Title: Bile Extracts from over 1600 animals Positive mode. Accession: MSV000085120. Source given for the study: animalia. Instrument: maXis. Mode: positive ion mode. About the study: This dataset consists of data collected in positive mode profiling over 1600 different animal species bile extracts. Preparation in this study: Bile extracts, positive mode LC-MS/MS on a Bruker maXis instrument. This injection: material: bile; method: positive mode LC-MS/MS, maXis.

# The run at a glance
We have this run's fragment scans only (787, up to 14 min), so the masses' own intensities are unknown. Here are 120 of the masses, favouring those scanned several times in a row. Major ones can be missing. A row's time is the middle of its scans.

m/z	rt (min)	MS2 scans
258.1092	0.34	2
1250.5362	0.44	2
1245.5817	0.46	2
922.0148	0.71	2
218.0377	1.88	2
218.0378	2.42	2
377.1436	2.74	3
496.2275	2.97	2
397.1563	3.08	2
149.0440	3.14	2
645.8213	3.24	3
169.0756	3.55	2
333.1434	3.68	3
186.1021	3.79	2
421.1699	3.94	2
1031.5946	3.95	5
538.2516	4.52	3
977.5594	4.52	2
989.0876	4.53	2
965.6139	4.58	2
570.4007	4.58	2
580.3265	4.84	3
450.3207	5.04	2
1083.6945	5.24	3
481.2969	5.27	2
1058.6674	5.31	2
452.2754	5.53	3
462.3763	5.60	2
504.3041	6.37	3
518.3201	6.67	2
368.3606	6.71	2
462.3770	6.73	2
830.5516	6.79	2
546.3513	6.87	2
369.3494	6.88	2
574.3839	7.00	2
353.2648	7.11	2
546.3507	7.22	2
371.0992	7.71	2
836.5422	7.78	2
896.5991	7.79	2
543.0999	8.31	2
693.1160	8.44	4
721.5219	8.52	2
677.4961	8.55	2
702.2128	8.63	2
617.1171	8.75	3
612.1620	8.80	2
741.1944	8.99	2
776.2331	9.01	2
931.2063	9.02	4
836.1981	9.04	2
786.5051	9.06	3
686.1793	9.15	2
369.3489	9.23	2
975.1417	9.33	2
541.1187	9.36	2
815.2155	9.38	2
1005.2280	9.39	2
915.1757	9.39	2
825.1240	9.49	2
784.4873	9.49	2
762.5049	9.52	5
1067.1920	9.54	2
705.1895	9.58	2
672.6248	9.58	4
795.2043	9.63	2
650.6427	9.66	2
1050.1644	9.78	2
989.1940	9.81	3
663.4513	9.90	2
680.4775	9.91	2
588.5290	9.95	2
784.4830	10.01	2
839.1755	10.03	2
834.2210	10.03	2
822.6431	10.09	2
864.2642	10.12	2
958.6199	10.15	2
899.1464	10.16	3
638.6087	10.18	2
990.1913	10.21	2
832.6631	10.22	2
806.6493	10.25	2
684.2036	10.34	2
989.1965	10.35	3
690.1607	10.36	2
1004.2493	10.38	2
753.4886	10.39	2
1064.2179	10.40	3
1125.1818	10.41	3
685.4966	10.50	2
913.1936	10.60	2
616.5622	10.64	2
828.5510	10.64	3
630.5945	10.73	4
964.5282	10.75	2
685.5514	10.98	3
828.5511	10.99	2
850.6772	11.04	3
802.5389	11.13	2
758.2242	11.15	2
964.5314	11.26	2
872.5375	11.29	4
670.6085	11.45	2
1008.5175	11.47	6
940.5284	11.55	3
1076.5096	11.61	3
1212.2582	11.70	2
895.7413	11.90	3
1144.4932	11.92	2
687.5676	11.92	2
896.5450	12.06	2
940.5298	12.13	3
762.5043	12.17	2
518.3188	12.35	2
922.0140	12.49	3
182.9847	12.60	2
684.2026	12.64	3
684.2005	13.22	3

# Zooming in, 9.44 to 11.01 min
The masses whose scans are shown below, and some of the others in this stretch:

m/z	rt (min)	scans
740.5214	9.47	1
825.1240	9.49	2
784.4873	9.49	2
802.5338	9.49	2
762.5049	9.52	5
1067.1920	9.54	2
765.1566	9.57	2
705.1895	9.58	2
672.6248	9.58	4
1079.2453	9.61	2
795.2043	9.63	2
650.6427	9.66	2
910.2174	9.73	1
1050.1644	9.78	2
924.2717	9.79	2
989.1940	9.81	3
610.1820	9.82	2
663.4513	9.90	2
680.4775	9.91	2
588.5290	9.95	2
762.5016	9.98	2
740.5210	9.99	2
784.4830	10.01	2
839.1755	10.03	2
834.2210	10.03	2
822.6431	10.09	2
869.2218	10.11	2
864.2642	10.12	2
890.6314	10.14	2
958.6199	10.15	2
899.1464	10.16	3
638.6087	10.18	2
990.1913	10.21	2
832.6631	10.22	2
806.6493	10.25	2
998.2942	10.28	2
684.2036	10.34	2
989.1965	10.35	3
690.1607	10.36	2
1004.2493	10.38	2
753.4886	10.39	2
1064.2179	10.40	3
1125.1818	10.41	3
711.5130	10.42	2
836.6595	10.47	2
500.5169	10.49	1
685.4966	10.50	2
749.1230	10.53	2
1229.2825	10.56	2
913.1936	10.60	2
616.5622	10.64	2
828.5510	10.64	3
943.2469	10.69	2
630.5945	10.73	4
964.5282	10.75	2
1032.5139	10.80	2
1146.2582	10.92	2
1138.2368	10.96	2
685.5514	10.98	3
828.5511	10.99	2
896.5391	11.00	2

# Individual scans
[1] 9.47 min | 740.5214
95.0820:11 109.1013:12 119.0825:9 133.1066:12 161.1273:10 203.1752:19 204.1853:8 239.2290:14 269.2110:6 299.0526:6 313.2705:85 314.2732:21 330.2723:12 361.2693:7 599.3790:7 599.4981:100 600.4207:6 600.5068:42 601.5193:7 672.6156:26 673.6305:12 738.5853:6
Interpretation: Lipid: PE 36:4 (C41H74NO8P, [M+H]+).
Peak formulas, by exact mass:
  109.1013 = C8H13+
  269.2110 = C16H29O3+
  600.5068 = C35H71NO4P+
  601.5193 = C39H69O4+

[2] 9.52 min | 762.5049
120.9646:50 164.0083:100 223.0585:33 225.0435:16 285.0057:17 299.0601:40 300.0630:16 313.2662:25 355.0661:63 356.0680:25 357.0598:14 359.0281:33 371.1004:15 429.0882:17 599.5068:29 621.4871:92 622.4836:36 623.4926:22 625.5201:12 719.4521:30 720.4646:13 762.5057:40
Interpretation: Appears at about the same time as scan 1, and together they fit one molecule, C41H74NO8P, as [M+H]+ there and [M+Na]+ here. The ion is then C41H74NNaO8P+.
Peak formulas, by exact mass:
  164.0083 = C2H8NNaO4P+
  719.4521 = C38H67NNaO8P+•
  720.4646 = C39H70NaO8P+•
  762.5057 = C41H74NNaO8P+ (precursor)

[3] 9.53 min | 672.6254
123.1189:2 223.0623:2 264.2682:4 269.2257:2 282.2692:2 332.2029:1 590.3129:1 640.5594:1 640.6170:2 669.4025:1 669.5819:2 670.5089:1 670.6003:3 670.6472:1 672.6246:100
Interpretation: Ion formula C42H83NNaO3+; adduct and structure open. This ion alone may not settle the call.

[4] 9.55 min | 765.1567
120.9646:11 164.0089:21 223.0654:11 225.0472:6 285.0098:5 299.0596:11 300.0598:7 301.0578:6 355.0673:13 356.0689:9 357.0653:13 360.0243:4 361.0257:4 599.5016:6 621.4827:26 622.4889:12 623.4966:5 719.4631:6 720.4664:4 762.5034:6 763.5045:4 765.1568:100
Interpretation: Likely siloxane background ion. A better scan would help confirm this. (p = 0.93)

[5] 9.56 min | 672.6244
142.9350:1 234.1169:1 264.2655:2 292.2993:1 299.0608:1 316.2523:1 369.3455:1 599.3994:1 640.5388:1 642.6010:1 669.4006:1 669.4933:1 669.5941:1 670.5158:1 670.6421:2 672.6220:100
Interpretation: Ion formula C42H83NNaO3+; adduct and structure open. This ion alone may not settle the call.

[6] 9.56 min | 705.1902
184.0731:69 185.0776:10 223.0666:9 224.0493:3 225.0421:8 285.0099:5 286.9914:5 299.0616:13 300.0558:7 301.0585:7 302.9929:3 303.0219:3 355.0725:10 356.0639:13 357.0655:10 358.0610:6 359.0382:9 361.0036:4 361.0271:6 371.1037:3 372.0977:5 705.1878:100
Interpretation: Likely siloxane background ion. A better scan would help confirm this. (p = 0.91)

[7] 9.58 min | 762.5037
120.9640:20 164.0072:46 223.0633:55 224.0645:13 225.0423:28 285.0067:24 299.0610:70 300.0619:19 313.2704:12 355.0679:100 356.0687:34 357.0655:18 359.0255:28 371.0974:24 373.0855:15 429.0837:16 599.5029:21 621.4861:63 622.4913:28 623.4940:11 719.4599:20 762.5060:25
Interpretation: Elutes with scan 1, and the two masses fit one molecule, C41H74NO8P, as [M+H]+ there and [M+Na]+ here. From this scan alone: Best ion formula, uncertain: C43H73NO8P+.

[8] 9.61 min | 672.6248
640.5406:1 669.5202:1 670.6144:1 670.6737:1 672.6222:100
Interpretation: Likely inorganic or metal-containing ion. A better scan would help confirm this. (p = 0.77)

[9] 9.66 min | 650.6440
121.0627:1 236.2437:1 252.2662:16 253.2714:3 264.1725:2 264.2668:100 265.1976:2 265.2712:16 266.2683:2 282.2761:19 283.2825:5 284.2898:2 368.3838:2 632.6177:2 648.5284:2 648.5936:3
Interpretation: The fragments point to ceramide: Cer 18:1;O2/24:0, C42H83NO3, [M+H]+.
Peak formulas, by exact mass:
  264.2668 = C18H34N+

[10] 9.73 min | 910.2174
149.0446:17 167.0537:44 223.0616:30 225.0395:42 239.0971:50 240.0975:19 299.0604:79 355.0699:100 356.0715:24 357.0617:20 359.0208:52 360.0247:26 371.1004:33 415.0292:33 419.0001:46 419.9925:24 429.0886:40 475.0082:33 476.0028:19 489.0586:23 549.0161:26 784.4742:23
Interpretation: Likely siloxane background ion. (p = 0.95)

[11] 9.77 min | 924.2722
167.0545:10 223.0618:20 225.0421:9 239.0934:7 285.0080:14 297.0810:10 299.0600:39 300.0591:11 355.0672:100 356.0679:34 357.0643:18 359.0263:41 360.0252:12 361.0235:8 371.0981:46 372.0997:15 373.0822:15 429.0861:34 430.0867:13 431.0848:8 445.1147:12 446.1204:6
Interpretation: Likely siloxane background ion. (p = 0.95)

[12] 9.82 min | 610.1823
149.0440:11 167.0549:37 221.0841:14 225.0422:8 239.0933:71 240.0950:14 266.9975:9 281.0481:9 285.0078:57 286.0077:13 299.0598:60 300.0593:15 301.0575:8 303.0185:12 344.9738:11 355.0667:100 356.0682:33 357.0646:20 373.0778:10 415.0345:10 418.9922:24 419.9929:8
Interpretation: Likely siloxane background ion. (p = 0.95)

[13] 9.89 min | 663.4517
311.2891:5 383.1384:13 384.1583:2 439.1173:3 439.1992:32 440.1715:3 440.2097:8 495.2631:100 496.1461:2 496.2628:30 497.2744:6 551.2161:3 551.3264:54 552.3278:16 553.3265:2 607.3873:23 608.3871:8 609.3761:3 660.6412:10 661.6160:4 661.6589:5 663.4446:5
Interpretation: C42H63O4P, seen as [M+H]+. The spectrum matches Tris(2,4-di-tert-butylphenyl)phosphate, CC(C)(C)c1ccc(OP(=O)(Oc2ccc(C(C)(C)C)cc2C(C)(C)C)Oc2ccc(C(C)(C)C)cc2C(C)(C)C)c(C(C)(C)C)c1 (MSI level 2). Class: Organic phosphoric acids and derivatives.
Peak formulas, by exact mass:
  383.1384 = C22H24O4P+
  495.2631 = C30H40O4P+
  551.3264 = C34H48O4P+
  607.3873 = C38H56O4P+ loss of C4H8
  663.4446 = C42H64O4P+ (precursor)

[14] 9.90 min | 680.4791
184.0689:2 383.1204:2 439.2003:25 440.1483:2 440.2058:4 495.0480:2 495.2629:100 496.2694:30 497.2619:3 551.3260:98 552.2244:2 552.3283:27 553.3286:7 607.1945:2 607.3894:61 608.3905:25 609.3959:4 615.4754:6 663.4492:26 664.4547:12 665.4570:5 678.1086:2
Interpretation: Appears at about the same time as scan 13, and together they fit one molecule, C42H63O4P, as [M+H]+ there and [M+NH4]+ here. [M+NH4]+ of C42H63O4P, probably Tris(2,4-di-tert-butylphenyl)phosphate, CC(C)(C)c1ccc(OP(=O)(Oc2ccc(C(C)(C)C)cc2C(C)(C)C)Oc2ccc(C(C)(C)C)cc2C(C)(C)C)c(C(C)(C)C)c1. (p = 0.80). Likely class: Organic phosphoric acids and derivatives.
Chance of each structure for C42H63O4P [M+NH4]+:
  Tris(2,4-di-tert-butylphenyl)phosphate, CC(C)(C)c1ccc(OP(=O)(Oc2ccc(C(C)(C)C)cc2C(C)(C)C)Oc2ccc(C(C)(C)C)cc2C(C)(C)C)c(C(C)(C)C)c1 (0.80)
  not listed (0.20)
Peak formulas, by exact mass:
  439.2003 = C26H32O4P+
  495.2629 = C30H40O4P+
  496.2694 = C30H41O4P+•
  551.3260 = C34H48O4P+
  607.3894 = C38H56O4P+ loss of C4H11N
  663.4492 = C42H64O4P+ loss of NH3

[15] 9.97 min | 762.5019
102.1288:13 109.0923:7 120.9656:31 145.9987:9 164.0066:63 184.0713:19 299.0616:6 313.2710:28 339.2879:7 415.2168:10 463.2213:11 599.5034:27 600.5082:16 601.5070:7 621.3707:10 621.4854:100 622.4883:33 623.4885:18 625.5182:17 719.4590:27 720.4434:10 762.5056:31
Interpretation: Ion formula C41H74NNaO8P+; adduct and structure open. This ion alone may not settle the call.

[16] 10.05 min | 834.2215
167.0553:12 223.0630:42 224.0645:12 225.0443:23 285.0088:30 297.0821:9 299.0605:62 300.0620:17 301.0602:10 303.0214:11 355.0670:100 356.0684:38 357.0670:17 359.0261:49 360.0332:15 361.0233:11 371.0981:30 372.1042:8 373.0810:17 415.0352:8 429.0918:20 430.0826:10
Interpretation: Likely siloxane background ion. (p = 0.95)

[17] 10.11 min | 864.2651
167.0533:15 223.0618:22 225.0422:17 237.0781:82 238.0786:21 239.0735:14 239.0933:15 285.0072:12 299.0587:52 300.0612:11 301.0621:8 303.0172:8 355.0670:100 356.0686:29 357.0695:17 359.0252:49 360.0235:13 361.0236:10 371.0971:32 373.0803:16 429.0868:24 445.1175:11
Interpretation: Likely siloxane background ion. (p = 0.95)

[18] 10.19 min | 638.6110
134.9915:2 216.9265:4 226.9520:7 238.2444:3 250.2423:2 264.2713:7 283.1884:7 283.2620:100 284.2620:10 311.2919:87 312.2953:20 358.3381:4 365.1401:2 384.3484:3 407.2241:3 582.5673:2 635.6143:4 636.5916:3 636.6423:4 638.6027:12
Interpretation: Best ion formula, uncertain: C40H80NO4+. (p = 0.85).
Peak formulas, by exact mass:
  283.1884 = C16H27O4+
  283.2620 = C18H35O2+
  311.2919 = C20H39O2+
  638.6027 = C40H80NO4+ (precursor)

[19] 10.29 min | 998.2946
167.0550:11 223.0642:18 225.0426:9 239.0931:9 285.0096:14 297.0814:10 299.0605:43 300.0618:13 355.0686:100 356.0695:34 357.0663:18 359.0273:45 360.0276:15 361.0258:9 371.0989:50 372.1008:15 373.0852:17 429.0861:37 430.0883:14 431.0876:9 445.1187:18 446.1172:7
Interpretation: Likely siloxane background ion. (p = 0.95)

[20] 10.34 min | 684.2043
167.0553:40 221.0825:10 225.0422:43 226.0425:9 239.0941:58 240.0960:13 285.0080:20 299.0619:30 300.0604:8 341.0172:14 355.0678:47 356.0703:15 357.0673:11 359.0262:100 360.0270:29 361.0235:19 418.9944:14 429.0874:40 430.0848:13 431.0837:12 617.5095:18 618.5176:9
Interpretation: Likely siloxane background ion. (p = 0.95)

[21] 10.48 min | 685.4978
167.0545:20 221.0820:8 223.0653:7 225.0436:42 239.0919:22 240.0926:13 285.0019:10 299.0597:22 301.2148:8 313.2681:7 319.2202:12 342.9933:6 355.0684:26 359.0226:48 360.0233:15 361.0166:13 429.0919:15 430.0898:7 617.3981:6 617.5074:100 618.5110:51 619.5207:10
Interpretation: Likely inorganic or metal-containing ion. A better scan would help confirm this. (p = 0.64)

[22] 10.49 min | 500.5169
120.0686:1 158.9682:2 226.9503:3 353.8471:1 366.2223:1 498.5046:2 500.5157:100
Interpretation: Best ion formula, uncertain: C35H66N+. A better scan would help confirm this.

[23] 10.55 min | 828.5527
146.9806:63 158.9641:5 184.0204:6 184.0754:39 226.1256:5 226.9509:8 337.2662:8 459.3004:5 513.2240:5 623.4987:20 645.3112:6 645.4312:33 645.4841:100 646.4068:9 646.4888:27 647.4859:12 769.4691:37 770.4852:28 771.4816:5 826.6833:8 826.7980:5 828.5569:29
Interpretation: Best ion formula, uncertain: C46H80NNaO8P+. (p = 0.87). Likely class: Glycerophospholipids. A better scan would help confirm this.
Peak formulas, by exact mass:
  146.9806 = C2H5NaO4P+
  184.0204 = C5H7NNaO5+
  770.4852 = C43H72NaO8P+•
  828.5569 = C46H80NNaO8P+ (precursor)

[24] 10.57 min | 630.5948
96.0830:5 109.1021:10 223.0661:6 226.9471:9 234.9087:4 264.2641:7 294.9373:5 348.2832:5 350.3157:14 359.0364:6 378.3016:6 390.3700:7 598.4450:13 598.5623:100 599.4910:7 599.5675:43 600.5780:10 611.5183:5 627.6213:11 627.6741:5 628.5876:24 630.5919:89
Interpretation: Likely inorganic or metal-containing ion. A better scan would help confirm this. (p = 0.72)

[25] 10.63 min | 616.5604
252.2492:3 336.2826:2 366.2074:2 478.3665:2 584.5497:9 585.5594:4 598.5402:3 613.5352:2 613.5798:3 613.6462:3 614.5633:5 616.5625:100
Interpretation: Best ion formula, uncertain: C40H74NO3+. A better scan would help confirm this.

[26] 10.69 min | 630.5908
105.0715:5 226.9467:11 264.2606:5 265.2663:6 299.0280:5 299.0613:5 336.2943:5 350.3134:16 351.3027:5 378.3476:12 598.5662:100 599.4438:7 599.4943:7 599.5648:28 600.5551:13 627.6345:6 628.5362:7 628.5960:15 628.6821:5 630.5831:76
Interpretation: Likely inorganic or metal-containing ion. (p = 0.80)

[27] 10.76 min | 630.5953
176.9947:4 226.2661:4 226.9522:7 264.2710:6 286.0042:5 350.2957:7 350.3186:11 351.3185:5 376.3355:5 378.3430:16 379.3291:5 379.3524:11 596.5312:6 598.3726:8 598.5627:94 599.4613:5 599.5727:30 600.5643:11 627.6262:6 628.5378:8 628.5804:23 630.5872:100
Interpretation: Likely inorganic or metal-containing ion. (p = 0.80)

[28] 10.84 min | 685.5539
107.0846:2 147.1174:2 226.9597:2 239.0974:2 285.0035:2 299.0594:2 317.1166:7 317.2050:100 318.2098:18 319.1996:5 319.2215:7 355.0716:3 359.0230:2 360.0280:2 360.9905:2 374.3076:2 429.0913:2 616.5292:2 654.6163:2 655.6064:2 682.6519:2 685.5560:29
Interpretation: Best ion formula, uncertain: C45H74NaO3+. A better scan would help confirm this. Much of the strong signal is not assigned to this ion.

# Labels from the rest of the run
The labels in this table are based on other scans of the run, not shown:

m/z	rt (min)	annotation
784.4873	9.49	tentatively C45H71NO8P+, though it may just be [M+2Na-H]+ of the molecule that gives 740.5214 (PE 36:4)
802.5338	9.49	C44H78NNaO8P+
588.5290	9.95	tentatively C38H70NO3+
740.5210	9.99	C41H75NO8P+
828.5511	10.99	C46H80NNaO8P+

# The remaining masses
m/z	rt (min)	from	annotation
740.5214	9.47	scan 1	PE 36:4, C41H74NO8P [M+H]+
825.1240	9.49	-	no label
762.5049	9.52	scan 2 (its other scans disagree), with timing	probably [M+Na]+ of the molecule that gives 740.5214 (PE 36:4)
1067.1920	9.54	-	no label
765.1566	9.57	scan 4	probably a siloxane background ion
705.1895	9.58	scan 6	probably a siloxane background ion
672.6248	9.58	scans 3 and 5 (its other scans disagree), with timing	probably [M+Na]+ of the molecule that gives 650.6427 (Cer 18:1;O2/24:0)
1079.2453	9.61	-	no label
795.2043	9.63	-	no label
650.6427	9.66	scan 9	Cer 18:1;O2/24:0, C42H83NO3 [M+H]+
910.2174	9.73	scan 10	probably a siloxane background ion
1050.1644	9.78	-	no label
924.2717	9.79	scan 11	probably a siloxane background ion
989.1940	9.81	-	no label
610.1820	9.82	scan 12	probably a siloxane background ion
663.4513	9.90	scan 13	putatively Tris(2,4-di-tert-butylphenyl)phosphate, C42H63O4P [M+H]+, usually a lab contaminant
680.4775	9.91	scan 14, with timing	probably [M+NH4]+ of the molecule that gives 663.4513 (putatively Tris(2,4-di-tert-butylphenyl)phosphate), usually a lab contaminant
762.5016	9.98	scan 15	probably C41H74NNaO8P+
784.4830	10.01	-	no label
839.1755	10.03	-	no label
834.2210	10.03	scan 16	probably a siloxane background ion
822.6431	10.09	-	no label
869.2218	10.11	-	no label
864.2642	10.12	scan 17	probably a siloxane background ion
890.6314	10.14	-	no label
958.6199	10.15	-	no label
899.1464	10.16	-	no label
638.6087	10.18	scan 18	tentatively C40H80NO4+
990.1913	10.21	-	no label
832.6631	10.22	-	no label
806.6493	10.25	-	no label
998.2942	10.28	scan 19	probably a siloxane background ion
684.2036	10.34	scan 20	probably a siloxane background ion
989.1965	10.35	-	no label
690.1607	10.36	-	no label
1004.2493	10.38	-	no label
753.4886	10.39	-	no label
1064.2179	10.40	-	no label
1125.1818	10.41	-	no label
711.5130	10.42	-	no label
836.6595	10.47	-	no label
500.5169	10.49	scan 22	tentatively C35H66N+
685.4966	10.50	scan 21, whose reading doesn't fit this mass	no label
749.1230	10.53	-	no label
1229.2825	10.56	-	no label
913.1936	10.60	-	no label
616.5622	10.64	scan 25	tentatively C40H74NO3+
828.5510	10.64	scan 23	tentatively C46H80NNaO8P+
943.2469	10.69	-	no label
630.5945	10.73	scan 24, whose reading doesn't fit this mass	no label
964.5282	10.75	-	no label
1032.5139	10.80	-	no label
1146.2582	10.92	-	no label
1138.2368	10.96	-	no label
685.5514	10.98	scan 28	tentatively C45H74NaO3+ (the spectrum may be mixed)
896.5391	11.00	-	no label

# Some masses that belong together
- At 9.47 min, 2 masses probably come from one molecule, PE 36:4 (C41H74NO8P): 740.5214 [M+H]+ and 762.5049 [M+Na]+.
- At 9.66 min, 2 masses probably come from one molecule, Cer 18:1;O2/24:0 (C42H83NO3): 650.6427 [M+H]+ and 672.6248 [M+Na]+.
- At 9.90 min, 2 masses probably come from one molecule, putatively Tris(2,4-di-tert-butylphenyl)phosphate (C42H63O4P), usually a lab contaminant: 663.4513 [M+H]+ and 680.4775 [M+NH4]+.